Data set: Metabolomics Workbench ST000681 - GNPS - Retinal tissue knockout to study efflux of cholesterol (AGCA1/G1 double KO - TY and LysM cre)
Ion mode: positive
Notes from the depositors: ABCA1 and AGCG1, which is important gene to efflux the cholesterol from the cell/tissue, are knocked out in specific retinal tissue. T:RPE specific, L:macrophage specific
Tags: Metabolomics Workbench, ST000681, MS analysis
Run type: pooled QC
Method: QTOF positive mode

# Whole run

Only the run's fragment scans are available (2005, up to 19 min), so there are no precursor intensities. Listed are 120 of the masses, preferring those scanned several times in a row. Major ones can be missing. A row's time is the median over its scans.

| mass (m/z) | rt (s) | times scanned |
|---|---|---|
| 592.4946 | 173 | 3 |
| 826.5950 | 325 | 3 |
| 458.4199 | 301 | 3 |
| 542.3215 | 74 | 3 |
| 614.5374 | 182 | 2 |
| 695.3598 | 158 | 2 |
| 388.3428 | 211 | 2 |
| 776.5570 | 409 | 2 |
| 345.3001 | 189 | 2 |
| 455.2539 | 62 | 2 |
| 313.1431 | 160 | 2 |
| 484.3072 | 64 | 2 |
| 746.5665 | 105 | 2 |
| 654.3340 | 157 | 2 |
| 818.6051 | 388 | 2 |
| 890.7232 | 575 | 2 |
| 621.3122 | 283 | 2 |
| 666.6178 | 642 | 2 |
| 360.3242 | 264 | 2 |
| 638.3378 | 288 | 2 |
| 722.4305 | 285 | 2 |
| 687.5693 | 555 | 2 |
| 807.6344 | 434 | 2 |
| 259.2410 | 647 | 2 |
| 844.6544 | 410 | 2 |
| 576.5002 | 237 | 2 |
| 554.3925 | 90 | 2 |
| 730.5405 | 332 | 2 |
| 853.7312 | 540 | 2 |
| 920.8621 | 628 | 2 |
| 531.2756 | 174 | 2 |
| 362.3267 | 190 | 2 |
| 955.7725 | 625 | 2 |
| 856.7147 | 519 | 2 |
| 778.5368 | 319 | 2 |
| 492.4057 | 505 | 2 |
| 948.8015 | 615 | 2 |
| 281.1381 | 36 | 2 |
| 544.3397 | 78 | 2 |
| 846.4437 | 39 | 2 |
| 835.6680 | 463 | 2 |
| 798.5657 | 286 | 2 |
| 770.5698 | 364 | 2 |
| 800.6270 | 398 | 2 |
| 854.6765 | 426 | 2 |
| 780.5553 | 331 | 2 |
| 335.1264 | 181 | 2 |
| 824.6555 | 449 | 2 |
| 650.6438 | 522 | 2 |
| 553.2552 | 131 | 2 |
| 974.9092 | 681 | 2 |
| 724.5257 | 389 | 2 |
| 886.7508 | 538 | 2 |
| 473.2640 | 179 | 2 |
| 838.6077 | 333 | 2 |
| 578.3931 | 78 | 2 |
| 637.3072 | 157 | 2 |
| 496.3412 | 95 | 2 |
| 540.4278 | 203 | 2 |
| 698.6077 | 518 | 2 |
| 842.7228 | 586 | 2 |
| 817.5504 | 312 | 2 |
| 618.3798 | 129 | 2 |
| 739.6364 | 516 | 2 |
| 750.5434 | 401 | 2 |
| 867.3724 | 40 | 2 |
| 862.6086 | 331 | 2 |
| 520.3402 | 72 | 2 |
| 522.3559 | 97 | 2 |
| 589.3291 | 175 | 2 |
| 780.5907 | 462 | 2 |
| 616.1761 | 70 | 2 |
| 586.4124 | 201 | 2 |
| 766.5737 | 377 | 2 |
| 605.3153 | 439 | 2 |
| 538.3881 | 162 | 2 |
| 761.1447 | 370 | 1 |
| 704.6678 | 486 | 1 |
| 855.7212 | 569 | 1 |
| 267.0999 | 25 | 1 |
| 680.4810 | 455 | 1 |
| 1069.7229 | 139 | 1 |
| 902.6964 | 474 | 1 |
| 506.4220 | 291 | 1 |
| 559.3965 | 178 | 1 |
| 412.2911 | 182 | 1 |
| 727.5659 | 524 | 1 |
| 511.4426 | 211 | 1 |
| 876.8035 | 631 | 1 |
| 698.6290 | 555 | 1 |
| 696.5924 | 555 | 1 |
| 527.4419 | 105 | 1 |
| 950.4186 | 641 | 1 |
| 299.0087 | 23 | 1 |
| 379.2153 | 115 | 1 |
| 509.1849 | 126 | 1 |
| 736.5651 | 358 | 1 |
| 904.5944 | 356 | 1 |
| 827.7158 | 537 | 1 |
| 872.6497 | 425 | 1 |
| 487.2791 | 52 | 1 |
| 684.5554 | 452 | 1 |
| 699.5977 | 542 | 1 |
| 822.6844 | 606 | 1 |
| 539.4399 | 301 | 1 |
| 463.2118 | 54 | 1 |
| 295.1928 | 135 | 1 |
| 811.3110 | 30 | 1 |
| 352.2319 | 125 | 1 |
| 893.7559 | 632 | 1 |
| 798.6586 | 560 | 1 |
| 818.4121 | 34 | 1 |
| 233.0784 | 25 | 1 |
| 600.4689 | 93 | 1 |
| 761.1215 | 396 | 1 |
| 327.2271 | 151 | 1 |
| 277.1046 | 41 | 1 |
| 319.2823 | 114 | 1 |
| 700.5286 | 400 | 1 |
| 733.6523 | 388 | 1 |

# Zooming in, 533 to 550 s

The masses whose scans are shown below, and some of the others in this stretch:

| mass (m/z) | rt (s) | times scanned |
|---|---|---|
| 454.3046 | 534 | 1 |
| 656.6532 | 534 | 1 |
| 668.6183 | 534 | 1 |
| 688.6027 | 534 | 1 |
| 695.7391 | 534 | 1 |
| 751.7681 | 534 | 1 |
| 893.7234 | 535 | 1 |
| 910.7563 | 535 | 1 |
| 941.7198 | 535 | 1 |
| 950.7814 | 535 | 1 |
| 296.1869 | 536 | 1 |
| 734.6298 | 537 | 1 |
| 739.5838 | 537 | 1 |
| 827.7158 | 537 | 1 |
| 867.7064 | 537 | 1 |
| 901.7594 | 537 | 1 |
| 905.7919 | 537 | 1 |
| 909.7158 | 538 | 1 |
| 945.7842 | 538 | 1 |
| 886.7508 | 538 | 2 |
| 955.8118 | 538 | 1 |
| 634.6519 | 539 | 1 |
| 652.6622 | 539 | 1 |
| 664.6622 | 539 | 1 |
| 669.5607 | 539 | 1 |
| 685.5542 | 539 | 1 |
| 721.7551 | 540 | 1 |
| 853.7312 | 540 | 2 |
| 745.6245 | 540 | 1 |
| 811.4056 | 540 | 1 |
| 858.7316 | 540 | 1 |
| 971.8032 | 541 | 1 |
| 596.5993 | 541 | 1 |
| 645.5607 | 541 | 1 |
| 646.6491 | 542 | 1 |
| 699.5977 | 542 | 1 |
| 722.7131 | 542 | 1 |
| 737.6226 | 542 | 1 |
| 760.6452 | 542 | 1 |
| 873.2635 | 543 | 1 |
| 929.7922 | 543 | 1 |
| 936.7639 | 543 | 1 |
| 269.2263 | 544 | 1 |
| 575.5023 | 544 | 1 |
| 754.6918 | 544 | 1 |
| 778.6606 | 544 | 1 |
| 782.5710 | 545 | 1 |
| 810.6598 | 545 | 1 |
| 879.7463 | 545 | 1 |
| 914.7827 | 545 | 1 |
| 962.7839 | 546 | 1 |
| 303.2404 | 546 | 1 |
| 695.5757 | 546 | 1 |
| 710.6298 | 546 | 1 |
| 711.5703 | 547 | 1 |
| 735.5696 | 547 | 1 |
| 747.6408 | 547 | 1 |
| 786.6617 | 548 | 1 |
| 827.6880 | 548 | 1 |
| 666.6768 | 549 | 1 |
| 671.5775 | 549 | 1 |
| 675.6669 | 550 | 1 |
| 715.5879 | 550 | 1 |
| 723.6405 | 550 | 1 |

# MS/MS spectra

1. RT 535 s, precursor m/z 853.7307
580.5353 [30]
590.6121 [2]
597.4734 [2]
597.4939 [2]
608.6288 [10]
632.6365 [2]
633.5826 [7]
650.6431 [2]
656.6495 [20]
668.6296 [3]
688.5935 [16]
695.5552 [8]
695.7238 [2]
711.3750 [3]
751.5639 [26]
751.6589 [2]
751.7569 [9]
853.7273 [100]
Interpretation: Ion formula probably C55H97O6+.

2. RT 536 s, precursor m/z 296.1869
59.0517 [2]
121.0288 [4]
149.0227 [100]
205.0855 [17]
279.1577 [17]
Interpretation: Dibutyl phthalate, CCCCOC(=O)c1ccccc1C(=O)OCCCC or a close isomer (C16H22O4, [M+NH4]+). Estimated probability 0.90. Class: Benzene and substituted derivatives.
Assigned peaks:
  279.1577: C16H23O4+ (NH3 lost)
  149.0227: C8H5O3+

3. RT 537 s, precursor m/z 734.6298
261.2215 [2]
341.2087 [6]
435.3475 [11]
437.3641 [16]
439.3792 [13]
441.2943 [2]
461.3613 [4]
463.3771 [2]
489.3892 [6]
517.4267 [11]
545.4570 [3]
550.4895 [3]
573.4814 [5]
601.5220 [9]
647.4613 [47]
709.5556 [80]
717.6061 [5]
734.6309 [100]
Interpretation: Ion formula C45H84NO6+; adduct and structure open.

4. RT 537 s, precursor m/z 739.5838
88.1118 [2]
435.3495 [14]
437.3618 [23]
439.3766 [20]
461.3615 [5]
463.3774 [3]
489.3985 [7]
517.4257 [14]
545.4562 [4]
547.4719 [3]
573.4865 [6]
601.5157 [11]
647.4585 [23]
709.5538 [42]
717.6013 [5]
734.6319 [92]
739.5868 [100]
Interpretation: Ion formula C45H80NaO6+; adduct and structure open. Another ion of the same compound would help confirm this.

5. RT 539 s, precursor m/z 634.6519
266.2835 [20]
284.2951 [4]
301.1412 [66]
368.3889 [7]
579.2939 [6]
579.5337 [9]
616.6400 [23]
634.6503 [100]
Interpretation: Ion formula probably C42H84NO2+.

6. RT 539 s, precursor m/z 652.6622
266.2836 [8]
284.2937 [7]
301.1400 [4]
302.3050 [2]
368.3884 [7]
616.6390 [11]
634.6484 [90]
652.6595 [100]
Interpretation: C42H85NO3, seen as [M+H]+: Cer 42:0;O2. Only the total of carbons and double bonds is known. Class: ceramide.
Assigned peaks:
  652.6595: C42H86NO3+ (precursor)
  634.6484: C42H84NO2+ (H2O lost)
  616.6390: C42H82NO+ (2 H2O lost)
  368.3884: C24H50NO+
  302.3050: C18H40NO2+
  284.2937: C18H38NO+
  266.2836: C18H36N+

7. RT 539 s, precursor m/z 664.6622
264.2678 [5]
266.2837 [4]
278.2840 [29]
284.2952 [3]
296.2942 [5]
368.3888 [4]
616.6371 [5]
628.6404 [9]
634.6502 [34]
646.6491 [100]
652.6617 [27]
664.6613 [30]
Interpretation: Ion formula C43H86NO3+; adduct and structure open. Estimated probability 1.00. Class: Sphingolipids.
Assigned peaks:
  664.6613: C43H86NO3+ (precursor)
  646.6491: C43H84NO2+ (H2O lost)
  634.6502: C42H84NO2+ (CH2O lost)
  628.6404: C43H82NO+ (2 H2O lost)
  616.6371: C42H82NO+ (CH4O2 lost)
  296.2942: C19H38NO+
  278.2840: C19H36N+
  266.2837: C18H36N+
  264.2678: C18H34N+

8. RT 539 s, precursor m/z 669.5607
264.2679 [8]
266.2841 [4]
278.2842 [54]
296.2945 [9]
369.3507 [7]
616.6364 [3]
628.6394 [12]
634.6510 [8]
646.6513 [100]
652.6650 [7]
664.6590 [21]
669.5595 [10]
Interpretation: Ion formula probably C45H74NaO2+. Another ion of the same compound would help confirm this. Much of the strong signal is not assigned to this ion.

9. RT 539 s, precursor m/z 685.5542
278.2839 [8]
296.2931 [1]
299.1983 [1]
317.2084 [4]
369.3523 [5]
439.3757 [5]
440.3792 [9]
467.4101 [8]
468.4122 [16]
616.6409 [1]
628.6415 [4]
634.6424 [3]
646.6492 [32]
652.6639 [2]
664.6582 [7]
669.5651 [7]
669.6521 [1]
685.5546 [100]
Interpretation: Ion formula probably C45H74NaO3+. Another ion of the same compound would help confirm this.

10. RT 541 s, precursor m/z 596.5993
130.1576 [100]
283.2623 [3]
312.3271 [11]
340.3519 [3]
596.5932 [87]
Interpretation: Ion formula probably C38H78NO3+. The call may need more than this one scan.

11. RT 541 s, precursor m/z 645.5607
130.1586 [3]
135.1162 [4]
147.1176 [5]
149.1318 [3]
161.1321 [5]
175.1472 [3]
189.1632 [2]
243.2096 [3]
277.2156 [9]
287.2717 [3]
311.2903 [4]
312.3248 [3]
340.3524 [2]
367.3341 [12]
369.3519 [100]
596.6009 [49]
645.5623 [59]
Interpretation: A weak lead: CE 18:4, C45H72O2, [M+H]+. Estimated probability 0.58.
Assigned peaks:
  645.5623: C45H73O2+ (precursor)
  369.3519: C27H45+
  367.3341: C27H43+
  277.2156: C18H29O2+
  161.1321: C12H17+
  147.1176: C11H15+

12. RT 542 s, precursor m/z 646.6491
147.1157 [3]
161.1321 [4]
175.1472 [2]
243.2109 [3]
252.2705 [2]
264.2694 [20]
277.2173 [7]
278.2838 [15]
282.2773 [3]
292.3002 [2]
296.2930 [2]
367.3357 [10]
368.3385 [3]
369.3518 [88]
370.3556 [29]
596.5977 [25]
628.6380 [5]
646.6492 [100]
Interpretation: Ion formula probably C43H84NO2+.

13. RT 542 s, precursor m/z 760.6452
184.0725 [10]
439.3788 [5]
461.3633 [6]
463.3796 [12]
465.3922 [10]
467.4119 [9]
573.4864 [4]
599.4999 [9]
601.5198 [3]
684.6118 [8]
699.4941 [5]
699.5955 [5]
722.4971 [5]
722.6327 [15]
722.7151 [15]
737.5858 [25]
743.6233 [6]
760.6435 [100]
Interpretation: Formula only (level 4): ion C47H86NO6+; adduct uncertain.
Assigned peaks:
  760.6435: C47H86NO6+ (precursor)
  722.6327: C44H84NO6+ (C3H2 lost)
  699.5955: C45H79O5+ (C2H7NO lost)
  684.6118: C41H82NO6+ (C6H4 lost)
  601.5198: C39H69O4+
  599.4999: C39H67O4+
  573.4864: C37H65O4+
  465.3922: C29H53O4+
  463.3796: C29H51O4+
  461.3633: C29H49O4+
  439.3788: C27H51O4+

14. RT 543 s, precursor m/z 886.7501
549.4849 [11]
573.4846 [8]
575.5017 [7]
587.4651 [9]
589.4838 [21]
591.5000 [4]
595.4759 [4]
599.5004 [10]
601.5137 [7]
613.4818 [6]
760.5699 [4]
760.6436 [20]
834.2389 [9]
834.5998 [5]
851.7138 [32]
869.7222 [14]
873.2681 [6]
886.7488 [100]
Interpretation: Ion formula C55H100NO7+; adduct and structure open. Estimated probability 0.98. Class: Glycerolipids.
Assigned peaks:
  886.7488: C55H100NO7+ (precursor)
  869.7222: C55H97O7+ (NH3 lost)
  851.7138: C55H95O6+ (H2O + NH3 lost)
  760.6436: C47H86NO6+
  613.4818: C39H65O5+
  599.5004: C39H67O4+
  591.5000: C37H67O5+
  589.4838: C37H65O5+
  587.4651: C37H63O5+
  575.5017: C37H67O4+
  573.4846: C37H65O4+
  549.4849: C35H65O4+

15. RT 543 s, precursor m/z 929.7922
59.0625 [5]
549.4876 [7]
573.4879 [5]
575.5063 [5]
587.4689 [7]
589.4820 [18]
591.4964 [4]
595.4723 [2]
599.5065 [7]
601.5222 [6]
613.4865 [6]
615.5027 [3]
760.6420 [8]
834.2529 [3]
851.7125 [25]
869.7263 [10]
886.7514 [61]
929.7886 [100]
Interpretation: Ion formula probably C57H105N2O7+. Another ion of the same compound would help confirm this. Estimated probability 0.62.
Assigned peaks:
  929.7886: C57H105N2O7+ (precursor)
  886.7514: C55H100NO7+ (C2H5N lost)
  869.7263: C55H97O7+ (C2H8N2 lost)
  851.7125: C55H95O6+
  760.6420: C47H86NO6+
  601.5222: C39H69O4+
  599.5065: C39H67O4+
  589.4820: C37H65O5+
  587.4689: C37H63O5+
  575.5063: C37H67O4+
  573.4879: C37H65O4+
  549.4876: C35H65O4+

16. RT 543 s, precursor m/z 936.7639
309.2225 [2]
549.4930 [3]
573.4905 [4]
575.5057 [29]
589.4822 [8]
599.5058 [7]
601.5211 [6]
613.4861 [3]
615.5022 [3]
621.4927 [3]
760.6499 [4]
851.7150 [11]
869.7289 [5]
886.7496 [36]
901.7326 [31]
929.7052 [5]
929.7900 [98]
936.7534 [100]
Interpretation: Ion formula C57H103NNaO7+; adduct and structure open. Another ion of the same compound would help confirm this.

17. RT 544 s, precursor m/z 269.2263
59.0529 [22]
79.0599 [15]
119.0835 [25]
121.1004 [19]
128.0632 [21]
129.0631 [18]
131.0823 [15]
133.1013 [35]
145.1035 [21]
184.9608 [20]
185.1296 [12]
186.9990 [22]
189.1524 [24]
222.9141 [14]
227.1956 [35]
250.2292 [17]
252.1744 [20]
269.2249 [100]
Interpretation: Ion formula probably C20H29+. This scan alone may not settle the call. Much of the strong signal is not assigned to this ion.

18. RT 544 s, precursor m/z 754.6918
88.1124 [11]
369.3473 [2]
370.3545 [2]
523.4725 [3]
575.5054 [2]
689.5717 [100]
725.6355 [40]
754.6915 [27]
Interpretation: Ion formula C46H92NO6+; adduct and structure open. This scan alone may not settle the call. Much of the strong signal is not assigned to this ion.

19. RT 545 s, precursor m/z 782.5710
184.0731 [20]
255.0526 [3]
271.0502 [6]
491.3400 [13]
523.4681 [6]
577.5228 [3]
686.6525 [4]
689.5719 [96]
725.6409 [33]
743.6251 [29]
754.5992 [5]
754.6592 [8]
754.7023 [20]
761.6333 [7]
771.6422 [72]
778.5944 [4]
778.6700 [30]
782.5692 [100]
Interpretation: Ion formula probably C44H81NO8P+.

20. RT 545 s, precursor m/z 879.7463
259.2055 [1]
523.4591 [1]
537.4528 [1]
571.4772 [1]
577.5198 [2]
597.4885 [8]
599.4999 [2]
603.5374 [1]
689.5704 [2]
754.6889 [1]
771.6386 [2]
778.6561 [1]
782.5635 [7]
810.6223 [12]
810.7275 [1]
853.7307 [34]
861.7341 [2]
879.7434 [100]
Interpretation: Ion formula probably C57H99O6+.
Assigned peaks:
  879.7434: C57H99O6+ (precursor)
  861.7341: C57H97O5+ (H2O lost)
  853.7307: C55H97O6+ (C2H2 lost)
  689.5704: C43H77O6+
  599.4999: C39H67O4+
  597.4885: C39H65O4+
  577.5198: C37H69O4+
  259.2055: C18H27O+

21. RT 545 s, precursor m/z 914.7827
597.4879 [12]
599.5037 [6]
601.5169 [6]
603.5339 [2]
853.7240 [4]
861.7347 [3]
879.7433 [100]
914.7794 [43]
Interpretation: Ion formula probably C57H104NO7+.
Assigned peaks:
  914.7794: C57H104NO7+ (precursor)
  879.7433: C57H99O6+ (H2O + NH3 lost)
  601.5169: C39H69O4+
  599.5037: C39H67O4+
  597.4879: C39H65O4+

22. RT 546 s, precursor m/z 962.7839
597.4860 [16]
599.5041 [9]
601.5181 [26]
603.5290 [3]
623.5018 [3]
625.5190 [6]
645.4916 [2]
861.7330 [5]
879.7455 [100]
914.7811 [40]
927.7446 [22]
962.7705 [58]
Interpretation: Mass differences fit H2O + NH3 to 927.7446, CH4S to 914.7811.

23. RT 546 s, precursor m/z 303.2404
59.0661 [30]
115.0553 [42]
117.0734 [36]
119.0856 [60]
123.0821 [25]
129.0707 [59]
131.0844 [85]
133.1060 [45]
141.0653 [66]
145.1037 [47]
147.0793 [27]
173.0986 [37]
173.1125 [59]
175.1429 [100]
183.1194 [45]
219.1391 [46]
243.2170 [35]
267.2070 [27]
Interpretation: No annotation.

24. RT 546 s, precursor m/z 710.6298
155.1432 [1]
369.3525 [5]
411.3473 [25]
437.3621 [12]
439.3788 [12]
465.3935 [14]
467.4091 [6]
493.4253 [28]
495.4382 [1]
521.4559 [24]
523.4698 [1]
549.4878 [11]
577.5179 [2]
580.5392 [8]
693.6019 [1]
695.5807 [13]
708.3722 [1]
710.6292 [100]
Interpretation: triacylglycerol; TG 40:1; C43H80O6; [M+NH4]+.
Assigned peaks:
  710.6292: C43H84NO6+ (precursor)
  693.6019: C43H81O6+ (NH3 lost)
  577.5179: C37H69O4+
  549.4878: C35H65O4+
  521.4559: C33H61O4+
  495.4382: C31H59O4+
  493.4253: C31H57O4+
  467.4091: C29H55O4+
  465.3935: C29H53O4+
  439.3788: C27H51O4+
  437.3621: C27H49O4+
  411.3473: C25H47O4+
  369.3525: C27H45+

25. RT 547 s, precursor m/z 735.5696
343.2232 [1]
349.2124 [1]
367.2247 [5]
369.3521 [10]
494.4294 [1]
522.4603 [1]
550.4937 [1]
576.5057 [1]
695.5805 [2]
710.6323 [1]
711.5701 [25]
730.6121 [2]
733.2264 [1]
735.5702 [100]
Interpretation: A weak lead: CE 22:6;O, C49H76O3, [M+Na]+. Estimated probability 0.55.
Assigned peaks:
  735.5702: C49H76NaO3+ (precursor)
  369.3521: C27H45+
  349.2124: C22H30NaO2+

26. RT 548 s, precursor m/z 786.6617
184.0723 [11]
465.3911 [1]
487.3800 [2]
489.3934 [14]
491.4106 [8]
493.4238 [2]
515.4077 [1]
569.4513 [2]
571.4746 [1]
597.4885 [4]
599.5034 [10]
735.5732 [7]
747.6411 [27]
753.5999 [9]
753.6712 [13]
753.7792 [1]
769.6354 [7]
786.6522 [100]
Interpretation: Precursor ion composition C49H88NO6+; no structure assigned.
Assigned peaks:
  786.6522: C49H88NO6+ (precursor)
  769.6354: C49H85O6+ (NH3 lost)
  747.6411: C46H85NO6+•
  599.5034: C39H67O4+
  597.4885: C39H65O4+
  515.4077: C33H55O4+
  493.4238: C31H57O4+
  491.4106: C31H55O4+
  489.3934: C31H53O4+
  487.3800: C31H51O4+

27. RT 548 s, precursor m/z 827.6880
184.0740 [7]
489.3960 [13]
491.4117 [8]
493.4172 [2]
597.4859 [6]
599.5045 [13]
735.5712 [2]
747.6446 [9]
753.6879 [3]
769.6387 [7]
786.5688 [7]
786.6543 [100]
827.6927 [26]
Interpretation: Ion formula probably C51H91N2O6+. Another ion of the same compound would help confirm this.

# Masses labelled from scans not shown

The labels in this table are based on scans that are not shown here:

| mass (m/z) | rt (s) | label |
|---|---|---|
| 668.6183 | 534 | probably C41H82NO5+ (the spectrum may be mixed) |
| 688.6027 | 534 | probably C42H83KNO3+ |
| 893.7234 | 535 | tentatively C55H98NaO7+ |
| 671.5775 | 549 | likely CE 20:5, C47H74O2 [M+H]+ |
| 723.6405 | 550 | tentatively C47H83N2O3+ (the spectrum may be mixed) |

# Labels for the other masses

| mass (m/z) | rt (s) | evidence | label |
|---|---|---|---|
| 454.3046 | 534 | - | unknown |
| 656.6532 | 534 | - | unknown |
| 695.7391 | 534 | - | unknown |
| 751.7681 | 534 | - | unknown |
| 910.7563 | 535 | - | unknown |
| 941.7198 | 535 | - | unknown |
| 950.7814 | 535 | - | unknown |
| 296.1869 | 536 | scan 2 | Dibutyl phthalate or an isomer, C16H22O4 [M+NH4]+, usually a lab contaminant |
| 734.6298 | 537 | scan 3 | probably C45H84NO6+ |
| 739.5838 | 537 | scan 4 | probably C45H80NaO6+ |
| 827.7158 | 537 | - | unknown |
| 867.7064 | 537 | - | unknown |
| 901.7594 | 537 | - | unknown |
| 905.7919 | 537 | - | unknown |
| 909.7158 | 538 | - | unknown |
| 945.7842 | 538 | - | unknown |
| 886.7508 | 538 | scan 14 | C55H100NO7+ |
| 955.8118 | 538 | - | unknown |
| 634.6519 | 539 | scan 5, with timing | probably [M+H-H2O]+ of the molecule that gives 652.6622 (putatively Cer 42:0;O2) |
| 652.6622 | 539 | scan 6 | putatively Cer 42:0;O2, C42H85NO3 [M+H]+ |
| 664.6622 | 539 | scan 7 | C43H86NO3+ |
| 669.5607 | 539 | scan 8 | tentatively C45H74NaO2+ (the spectrum may be mixed) |
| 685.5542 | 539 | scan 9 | tentatively C45H74NaO3+ |
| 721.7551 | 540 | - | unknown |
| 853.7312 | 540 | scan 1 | tentatively C55H97O6+ |
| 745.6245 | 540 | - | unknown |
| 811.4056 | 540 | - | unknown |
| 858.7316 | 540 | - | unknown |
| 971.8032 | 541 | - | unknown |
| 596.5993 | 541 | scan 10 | tentatively C38H78NO3+ |
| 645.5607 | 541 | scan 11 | tentatively CE 18:4, C45H72O2 [M+H]+ |
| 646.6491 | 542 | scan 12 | tentatively C43H84NO2+ |
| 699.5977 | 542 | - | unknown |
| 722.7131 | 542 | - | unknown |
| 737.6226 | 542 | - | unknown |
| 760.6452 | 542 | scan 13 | C47H86NO6+ |
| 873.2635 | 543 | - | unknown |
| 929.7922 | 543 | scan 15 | tentatively C57H105N2O7+ |
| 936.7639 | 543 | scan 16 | probably C57H103NNaO7+ |
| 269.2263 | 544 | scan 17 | tentatively C20H29+ (the spectrum may be mixed) |
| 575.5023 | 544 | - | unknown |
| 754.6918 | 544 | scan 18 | probably C46H92NO6+ (the spectrum may be mixed) |
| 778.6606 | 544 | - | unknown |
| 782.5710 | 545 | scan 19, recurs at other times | tentatively C44H81NO8P+ (perhaps background, or a peak's tail) |
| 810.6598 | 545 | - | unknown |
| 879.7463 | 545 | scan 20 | tentatively C57H99O6+ |
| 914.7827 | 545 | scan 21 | tentatively C57H104NO7+ |
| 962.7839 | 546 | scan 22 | unknown |
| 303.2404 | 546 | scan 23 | unknown |
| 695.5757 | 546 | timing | probably [M+H-H2O]+ of the molecule that gives 735.5696 (tentatively CE 22:6;O) |
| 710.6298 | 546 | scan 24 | TG 40:1, C43H80O6 [M+NH4]+ |
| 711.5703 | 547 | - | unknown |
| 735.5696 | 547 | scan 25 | tentatively CE 22:6;O, C49H76O3 [M+Na]+ |
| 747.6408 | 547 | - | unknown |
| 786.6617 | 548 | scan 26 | C49H88NO6+ |
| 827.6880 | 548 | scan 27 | tentatively C51H91N2O6+ |
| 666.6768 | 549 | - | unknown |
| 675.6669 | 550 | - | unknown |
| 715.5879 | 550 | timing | probably [M+Na]+ of the molecule that gives 710.6298 (TG 40:1) |

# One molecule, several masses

- At 539 s, 2 masses probably come from one molecule, putatively Cer 42:0;O2 (C42H85NO3): 652.6622 [M+H]+ and 634.6519 [M+H-H2O]+.
- At 546 s, 2 masses probably come from one molecule, TG 40:1 (C43H80O6): 710.6298 [M+NH4]+ and 715.5879 [M+Na]+.
- At 547 s, 2 masses probably come from one molecule, tentatively CE 22:6;O (C49H76O3): 735.5696 [M+Na]+ and 695.5757 [M+H-H2O]+.